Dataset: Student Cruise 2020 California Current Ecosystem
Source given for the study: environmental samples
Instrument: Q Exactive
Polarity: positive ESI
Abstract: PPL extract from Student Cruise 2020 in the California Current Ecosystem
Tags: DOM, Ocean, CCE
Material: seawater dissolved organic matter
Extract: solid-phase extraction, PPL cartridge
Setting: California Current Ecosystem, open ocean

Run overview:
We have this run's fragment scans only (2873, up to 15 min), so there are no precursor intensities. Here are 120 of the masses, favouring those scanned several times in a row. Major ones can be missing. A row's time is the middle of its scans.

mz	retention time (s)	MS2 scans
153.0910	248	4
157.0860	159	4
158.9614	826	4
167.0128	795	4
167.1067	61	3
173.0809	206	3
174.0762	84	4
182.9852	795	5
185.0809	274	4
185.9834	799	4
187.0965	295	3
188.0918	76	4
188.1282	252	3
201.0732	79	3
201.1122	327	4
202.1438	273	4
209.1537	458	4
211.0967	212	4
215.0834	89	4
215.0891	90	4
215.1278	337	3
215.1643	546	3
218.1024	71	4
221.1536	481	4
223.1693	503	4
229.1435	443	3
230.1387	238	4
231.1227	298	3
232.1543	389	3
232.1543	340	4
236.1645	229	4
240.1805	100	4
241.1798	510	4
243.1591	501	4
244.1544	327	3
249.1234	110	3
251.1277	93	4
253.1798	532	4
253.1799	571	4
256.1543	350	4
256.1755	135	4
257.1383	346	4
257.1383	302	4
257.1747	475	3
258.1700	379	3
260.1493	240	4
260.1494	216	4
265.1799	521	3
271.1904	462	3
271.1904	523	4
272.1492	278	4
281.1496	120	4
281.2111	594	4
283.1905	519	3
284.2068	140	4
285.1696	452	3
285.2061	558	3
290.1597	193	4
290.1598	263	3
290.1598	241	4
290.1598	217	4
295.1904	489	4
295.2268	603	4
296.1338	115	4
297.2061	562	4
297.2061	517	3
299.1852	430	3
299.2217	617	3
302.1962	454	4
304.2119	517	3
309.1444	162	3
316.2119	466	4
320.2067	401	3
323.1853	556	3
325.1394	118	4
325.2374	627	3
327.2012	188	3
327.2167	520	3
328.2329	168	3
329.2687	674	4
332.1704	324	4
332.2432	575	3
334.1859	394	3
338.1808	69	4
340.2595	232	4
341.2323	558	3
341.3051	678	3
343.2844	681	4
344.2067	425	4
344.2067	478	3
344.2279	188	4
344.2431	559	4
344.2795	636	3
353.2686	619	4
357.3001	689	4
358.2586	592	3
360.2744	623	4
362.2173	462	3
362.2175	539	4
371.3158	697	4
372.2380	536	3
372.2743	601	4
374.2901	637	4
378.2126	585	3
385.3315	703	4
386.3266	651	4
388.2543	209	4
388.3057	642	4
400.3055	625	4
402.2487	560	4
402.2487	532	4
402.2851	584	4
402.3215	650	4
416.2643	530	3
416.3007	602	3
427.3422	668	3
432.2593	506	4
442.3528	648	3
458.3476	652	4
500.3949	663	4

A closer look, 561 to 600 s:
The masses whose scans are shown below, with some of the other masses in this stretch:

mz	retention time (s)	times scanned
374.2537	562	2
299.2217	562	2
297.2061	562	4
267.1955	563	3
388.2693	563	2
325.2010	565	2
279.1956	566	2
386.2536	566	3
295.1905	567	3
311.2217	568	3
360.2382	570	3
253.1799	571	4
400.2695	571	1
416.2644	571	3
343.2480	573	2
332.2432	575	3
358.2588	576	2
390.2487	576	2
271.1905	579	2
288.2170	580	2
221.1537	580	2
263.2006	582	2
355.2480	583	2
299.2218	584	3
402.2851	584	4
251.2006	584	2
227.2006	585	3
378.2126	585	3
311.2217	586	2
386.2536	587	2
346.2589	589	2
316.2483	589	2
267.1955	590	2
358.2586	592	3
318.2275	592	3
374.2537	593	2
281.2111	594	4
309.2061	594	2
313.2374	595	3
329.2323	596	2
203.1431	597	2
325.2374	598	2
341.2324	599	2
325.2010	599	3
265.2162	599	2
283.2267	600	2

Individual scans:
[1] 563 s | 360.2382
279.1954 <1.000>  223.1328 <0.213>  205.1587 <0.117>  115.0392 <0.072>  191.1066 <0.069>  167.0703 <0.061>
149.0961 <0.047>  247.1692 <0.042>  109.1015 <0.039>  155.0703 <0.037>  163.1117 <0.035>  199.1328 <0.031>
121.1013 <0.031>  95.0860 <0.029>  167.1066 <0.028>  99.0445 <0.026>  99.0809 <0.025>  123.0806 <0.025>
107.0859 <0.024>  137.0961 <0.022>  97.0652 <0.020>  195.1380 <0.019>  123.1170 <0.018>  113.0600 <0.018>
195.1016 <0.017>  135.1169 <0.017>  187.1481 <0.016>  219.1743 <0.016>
Likely formula C18H30O6 ([M+NH4]+, ion C18H34NO6+). (p = 0.88)

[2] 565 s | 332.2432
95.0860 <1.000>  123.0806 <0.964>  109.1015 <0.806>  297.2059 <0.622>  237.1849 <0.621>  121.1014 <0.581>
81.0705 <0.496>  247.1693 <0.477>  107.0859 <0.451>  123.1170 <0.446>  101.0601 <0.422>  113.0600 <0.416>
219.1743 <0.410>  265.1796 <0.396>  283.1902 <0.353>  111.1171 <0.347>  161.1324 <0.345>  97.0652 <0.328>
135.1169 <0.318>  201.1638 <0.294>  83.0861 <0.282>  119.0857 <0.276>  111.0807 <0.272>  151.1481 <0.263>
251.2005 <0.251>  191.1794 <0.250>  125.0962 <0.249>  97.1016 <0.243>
Likely formula C17H30O5 ([M+NH4]+, ion C17H34NO5+). (p = 0.99)

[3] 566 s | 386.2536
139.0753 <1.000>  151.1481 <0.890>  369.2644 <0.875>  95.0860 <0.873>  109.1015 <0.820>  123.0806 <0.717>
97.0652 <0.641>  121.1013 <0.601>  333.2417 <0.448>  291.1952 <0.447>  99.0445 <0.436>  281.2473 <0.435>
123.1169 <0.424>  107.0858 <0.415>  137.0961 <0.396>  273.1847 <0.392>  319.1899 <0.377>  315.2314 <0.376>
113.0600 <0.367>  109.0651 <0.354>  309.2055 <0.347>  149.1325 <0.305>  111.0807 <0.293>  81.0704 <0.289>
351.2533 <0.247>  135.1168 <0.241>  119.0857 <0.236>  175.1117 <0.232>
Fragment formulas: 151.1481 C11H19+, 139.0753 C8H11O2+, 95.0860 C7H11+. Likely formula C20H32O6 ([M+NH4]+, ion C20H36NO6+). (p = 0.84)

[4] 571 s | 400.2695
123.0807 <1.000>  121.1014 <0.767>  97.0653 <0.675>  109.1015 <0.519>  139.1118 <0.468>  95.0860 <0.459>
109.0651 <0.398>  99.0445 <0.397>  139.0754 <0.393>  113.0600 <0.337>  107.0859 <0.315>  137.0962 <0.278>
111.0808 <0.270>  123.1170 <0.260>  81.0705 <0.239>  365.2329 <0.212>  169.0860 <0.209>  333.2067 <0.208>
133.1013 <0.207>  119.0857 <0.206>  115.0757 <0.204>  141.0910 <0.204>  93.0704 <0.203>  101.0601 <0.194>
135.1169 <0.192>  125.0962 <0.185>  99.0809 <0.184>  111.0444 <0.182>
Ion formula C21H38NO6+; adduct and structure open. (p = 1.00)

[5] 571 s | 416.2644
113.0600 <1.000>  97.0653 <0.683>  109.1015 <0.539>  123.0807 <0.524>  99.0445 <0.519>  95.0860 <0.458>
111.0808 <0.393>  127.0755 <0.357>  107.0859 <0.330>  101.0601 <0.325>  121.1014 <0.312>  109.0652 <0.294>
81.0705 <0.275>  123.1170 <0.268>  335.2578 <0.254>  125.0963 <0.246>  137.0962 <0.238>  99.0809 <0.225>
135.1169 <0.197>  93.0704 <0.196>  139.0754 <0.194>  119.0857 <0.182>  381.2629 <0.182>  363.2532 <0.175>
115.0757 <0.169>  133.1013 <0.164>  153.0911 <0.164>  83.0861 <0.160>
Likely formula C21H34O7 ([M+NH4]+, ion C21H38NO7+). (p = 0.81)

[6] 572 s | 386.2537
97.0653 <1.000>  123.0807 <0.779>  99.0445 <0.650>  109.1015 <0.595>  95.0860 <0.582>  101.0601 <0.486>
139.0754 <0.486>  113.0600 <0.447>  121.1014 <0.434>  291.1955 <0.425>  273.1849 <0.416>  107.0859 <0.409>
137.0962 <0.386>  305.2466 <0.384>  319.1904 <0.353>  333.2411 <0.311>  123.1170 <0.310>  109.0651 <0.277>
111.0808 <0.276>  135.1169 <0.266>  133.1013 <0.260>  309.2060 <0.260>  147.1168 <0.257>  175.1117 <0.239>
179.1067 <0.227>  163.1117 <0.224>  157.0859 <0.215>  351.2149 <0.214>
Assigned product ions: 109.1015 C8H13+, 99.0445 C5H7O2+, 97.0653 C6H9O+. Likely formula C20H32O6 ([M+NH4]+, ion C20H36NO6+). (p = 0.93)

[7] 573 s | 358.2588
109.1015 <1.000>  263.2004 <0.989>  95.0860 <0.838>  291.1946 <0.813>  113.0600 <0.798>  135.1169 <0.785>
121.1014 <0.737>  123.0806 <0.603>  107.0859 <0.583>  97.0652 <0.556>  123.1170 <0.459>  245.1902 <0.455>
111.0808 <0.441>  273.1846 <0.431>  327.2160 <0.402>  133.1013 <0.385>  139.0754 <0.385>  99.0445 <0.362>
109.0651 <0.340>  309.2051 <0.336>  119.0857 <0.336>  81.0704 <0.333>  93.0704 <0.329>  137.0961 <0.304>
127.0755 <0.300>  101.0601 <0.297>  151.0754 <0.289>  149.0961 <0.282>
Likely formula C19H32O5 ([M+NH4]+, ion C19H36NO5+). (p = 0.97)

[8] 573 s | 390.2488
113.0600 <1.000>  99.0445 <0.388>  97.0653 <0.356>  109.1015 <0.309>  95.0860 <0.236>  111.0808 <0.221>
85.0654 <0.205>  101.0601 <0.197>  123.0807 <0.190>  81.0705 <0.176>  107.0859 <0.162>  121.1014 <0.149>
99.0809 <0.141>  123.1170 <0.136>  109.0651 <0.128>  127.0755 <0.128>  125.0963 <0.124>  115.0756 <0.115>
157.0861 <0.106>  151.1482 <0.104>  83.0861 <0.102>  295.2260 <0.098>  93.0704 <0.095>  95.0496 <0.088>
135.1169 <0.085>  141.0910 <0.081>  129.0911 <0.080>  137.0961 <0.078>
Assigned product ions: 113.0600 C6H9O2+, 99.0445 C5H7O2+, 97.0653 C6H9O+. Likely formula C19H32O7 ([M+NH4]+, ion C19H36NO7+). (p = 0.90)

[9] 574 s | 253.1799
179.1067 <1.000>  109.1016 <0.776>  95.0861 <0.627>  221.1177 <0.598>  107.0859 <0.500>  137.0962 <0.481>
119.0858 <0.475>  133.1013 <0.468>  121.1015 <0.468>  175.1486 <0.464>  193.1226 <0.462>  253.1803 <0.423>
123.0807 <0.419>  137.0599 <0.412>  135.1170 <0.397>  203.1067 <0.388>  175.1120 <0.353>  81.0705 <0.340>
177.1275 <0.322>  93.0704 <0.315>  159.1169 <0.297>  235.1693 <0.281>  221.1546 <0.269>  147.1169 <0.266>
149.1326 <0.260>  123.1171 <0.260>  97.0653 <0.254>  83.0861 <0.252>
Ion formula C15H25O3+; adduct and structure open. (p = 1.00)

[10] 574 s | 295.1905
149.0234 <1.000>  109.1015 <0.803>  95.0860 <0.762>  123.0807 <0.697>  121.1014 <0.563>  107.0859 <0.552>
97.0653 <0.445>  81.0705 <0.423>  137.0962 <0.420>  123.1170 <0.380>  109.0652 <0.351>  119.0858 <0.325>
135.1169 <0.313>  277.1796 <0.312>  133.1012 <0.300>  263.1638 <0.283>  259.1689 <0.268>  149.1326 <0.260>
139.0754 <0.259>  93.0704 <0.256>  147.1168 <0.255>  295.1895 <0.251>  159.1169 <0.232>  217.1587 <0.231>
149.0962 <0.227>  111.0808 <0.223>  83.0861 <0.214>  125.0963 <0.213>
Peaks explained: 149.0234 C8H5O3+, 109.1015 C8H13+. Ion formula C17H27O4+; adduct and structure open. (p = 0.99)

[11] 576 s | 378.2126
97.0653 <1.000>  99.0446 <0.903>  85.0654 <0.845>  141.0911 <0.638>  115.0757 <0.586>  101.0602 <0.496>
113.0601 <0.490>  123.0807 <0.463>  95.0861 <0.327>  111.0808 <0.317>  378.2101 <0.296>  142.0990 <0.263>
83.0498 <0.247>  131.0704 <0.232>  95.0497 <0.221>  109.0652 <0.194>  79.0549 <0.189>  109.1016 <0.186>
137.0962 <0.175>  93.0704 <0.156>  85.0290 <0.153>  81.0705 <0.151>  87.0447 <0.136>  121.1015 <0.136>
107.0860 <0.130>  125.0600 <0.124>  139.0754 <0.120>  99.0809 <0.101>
Peaks explained: 141.0911 C8H13O2+, 115.0757 C6H11O2+, 101.0602 C5H9O2+, 99.0446 C5H7O2+, 97.0653 C6H9O+, 85.0654 C5H9O+. Tentative composition C17H32NO8+. (p = 0.55)

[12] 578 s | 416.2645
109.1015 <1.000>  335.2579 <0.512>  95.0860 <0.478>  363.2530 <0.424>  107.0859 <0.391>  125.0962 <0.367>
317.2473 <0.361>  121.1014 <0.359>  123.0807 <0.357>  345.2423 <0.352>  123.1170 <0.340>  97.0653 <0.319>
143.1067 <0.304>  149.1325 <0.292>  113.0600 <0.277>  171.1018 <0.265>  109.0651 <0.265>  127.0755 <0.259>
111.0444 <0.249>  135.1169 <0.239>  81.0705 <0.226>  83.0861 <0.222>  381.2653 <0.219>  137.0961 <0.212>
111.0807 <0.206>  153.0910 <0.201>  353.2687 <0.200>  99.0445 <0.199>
Likely formula C21H34O7 ([M+NH4]+, ion C21H38NO7+). (p = 0.77)

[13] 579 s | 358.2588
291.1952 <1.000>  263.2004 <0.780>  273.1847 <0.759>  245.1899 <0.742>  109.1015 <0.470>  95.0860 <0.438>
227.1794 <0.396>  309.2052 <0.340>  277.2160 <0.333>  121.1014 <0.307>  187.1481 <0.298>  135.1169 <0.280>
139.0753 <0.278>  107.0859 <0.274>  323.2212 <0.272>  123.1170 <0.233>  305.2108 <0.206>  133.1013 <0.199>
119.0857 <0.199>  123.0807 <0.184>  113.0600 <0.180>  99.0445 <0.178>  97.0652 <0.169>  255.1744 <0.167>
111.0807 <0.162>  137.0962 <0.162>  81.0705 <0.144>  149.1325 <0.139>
Likely formula C19H32O5 ([M+NH4]+, ion C19H36NO5+). (p = 0.95)

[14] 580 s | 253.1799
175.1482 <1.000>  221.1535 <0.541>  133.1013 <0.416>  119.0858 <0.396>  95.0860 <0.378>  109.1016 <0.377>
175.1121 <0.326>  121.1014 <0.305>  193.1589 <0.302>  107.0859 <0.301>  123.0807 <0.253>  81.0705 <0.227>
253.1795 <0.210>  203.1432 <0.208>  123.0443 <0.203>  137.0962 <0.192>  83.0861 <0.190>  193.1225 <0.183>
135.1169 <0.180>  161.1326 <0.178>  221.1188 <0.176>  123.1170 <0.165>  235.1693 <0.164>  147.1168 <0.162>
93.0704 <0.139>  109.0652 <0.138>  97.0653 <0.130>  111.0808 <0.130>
Likely formula C15H24O3 ([M+H]+, ion C15H25O3+). (p = 0.83).
Ranked candidates for C15H24O3 [M+H]+:
- 0.06 COC(=O)C1CCC2C(C)(C)CCCC2(C)C1=O
- 0.04 COC(=O)C1C(=O)CCC2C(C)(C)CCCC12C
- 0.90 other

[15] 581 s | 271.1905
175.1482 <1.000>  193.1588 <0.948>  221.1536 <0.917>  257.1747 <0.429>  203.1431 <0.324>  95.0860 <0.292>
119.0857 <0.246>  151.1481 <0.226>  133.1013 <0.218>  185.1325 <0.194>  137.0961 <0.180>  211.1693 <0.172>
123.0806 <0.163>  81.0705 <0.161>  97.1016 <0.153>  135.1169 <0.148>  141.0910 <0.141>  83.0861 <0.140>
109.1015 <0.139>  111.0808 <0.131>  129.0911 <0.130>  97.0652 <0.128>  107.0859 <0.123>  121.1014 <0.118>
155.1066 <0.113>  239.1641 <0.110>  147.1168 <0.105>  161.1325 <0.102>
Tentatively the lipid FA 14:2;O2 methyl ester (C15H26O4, [M+H]+). (p = 0.54)

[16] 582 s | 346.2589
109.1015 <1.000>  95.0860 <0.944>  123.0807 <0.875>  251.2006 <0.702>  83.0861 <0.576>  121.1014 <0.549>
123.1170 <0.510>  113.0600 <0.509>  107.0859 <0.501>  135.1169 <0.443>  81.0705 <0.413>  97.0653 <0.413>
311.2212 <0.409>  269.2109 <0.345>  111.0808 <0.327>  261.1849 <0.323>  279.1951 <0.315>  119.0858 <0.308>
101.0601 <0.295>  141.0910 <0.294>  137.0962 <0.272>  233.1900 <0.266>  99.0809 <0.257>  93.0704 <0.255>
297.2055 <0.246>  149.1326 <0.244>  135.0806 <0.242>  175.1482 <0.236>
Likely formula C18H32O5 ([M+NH4]+, ion C18H36NO5+). (p = 0.85)

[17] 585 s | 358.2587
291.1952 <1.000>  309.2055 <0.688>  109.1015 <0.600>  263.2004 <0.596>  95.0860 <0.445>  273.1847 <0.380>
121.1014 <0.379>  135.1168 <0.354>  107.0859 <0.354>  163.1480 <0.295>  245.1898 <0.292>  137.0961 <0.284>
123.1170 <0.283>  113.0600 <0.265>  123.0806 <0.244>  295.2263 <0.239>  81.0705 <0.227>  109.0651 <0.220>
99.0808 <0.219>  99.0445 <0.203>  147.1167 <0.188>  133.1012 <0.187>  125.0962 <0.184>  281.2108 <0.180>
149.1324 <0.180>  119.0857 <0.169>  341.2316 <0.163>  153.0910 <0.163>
Likely formula C19H32O5 ([M+NH4]+, ion C19H36NO5+). (p = 0.99)

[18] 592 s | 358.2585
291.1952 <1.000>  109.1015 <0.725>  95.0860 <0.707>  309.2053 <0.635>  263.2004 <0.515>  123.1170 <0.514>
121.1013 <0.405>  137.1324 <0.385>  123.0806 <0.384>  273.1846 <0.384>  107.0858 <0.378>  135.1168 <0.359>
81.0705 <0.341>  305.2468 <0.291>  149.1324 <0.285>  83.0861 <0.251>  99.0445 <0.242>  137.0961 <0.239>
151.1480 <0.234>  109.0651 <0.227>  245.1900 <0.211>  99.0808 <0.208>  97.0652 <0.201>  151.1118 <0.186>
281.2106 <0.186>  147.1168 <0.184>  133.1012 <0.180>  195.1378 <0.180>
Likely formula C19H32O5 ([M+NH4]+, ion C19H36NO5+). (p = 0.94)

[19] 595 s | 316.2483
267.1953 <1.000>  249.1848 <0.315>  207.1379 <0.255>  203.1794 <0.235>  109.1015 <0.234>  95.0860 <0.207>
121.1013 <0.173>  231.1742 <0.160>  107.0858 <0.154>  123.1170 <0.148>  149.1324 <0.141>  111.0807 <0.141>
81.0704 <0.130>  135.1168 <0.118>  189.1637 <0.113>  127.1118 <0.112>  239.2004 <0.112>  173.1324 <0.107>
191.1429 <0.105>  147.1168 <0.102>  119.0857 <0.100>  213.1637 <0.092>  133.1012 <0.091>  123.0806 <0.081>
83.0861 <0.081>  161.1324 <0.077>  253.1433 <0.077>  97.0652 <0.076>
Likely formula C17H30O4 ([M+NH4]+, ion C17H34NO4+). (p = 0.92)

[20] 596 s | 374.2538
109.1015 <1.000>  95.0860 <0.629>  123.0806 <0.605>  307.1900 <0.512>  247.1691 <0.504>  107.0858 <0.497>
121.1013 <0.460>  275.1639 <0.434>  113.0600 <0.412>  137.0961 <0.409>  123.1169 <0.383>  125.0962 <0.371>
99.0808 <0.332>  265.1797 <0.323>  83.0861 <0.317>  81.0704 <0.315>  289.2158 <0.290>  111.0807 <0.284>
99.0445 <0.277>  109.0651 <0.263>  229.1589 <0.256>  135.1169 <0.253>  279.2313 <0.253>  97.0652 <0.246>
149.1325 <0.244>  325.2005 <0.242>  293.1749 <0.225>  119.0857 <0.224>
Likely formula C19H32O6 ([M+NH4]+, ion C19H36NO6+). This scan alone may not settle the call. (p = 0.92)

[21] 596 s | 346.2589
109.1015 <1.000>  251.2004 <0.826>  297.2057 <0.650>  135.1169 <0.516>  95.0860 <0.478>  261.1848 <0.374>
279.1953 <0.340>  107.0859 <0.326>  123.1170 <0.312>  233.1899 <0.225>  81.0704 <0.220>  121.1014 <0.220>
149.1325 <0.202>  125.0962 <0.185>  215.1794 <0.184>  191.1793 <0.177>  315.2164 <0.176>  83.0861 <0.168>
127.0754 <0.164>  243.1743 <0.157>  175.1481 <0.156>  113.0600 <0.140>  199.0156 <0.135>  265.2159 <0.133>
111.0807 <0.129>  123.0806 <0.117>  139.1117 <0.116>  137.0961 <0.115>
Assigned ions: 251.2004 C16H27O2+, 109.1015 C8H13+, 95.0860 C7H11+. Likely formula C18H32O5 ([M+NH4]+, ion C18H36NO5+). (p = 0.86)

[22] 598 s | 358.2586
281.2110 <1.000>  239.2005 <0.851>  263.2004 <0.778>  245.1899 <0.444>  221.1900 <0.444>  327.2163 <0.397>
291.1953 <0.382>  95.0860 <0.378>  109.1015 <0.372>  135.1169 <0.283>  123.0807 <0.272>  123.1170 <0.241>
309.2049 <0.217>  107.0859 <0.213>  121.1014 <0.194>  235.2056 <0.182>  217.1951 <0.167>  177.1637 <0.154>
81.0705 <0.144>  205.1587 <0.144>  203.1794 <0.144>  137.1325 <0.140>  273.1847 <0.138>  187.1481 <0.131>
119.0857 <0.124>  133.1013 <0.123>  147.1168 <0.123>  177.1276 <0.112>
Likely formula C19H32O5 ([M+NH4]+, ion C19H36NO5+). (p = 0.95)

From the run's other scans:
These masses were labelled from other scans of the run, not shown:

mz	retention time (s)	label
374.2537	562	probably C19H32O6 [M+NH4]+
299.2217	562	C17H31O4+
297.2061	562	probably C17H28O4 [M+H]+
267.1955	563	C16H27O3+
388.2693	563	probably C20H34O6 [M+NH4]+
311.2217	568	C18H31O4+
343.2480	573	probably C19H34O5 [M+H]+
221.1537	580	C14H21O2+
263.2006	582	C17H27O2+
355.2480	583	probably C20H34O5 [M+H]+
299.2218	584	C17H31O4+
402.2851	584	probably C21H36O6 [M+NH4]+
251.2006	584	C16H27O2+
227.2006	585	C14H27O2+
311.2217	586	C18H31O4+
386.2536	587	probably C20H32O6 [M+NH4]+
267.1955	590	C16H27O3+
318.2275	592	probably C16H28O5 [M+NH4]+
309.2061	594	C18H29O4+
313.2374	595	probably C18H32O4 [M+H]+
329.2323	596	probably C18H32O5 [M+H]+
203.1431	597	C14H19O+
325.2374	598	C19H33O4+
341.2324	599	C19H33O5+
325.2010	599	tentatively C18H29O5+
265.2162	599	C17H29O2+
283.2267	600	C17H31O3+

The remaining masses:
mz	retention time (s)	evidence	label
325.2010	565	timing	probably [M+H-H2O]+ of the molecule that gives 360.2382 (C18H30O6)
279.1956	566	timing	probably [M+H-H2O]+ of the molecule that gives 297.2061 (C17H28O4)
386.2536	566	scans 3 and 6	probably C20H32O6 [M+NH4]+
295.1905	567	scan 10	C17H27O4+
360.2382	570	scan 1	probably C18H30O6 [M+NH4]+
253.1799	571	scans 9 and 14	probably C15H24O3 [M+H]+
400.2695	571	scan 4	C21H38NO6+
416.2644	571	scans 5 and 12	probably C21H34O7 [M+NH4]+
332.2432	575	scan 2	probably C17H30O5 [M+NH4]+
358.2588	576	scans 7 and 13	probably C19H32O5 [M+NH4]+
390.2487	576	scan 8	probably C19H32O7 [M+NH4]+
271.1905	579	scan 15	tentatively FA 14:2;O2 methyl ester, C15H26O4 [M+H]+
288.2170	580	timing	probably [M+NH4]+ of the molecule that gives 271.1905 (tentatively FA 14:2;O2 methyl ester)
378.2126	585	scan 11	tentatively C17H32NO8+
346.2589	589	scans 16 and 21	probably C18H32O5 [M+NH4]+
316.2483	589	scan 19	probably C17H30O4 [M+NH4]+
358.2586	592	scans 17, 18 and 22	probably C19H32O5 [M+NH4]+
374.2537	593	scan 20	probably C19H32O6 [M+NH4]+
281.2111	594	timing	probably [M+H-H2O]+ of the molecule that gives 316.2483 (C17H30O4)

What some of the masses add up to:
- At 562 s, 2 masses probably come from one molecule, C17H28O4: 297.2061 [M+H]+ and 279.1956 [M+H-H2O]+.
- At 570 s, 2 masses probably come from one molecule, C18H30O6: 360.2382 [M+NH4]+ and 325.2010 [M+H-H2O]+.
- At 579 s, 2 masses probably come from one molecule, tentatively FA 14:2;O2 methyl ester (C15H26O4): 271.1905 [M+H]+ and 288.2170 [M+NH4]+.
- At 589 s, 2 masses probably come from one molecule, C17H30O4: 316.2483 [M+NH4]+ and 281.2111 [M+H-H2O]+.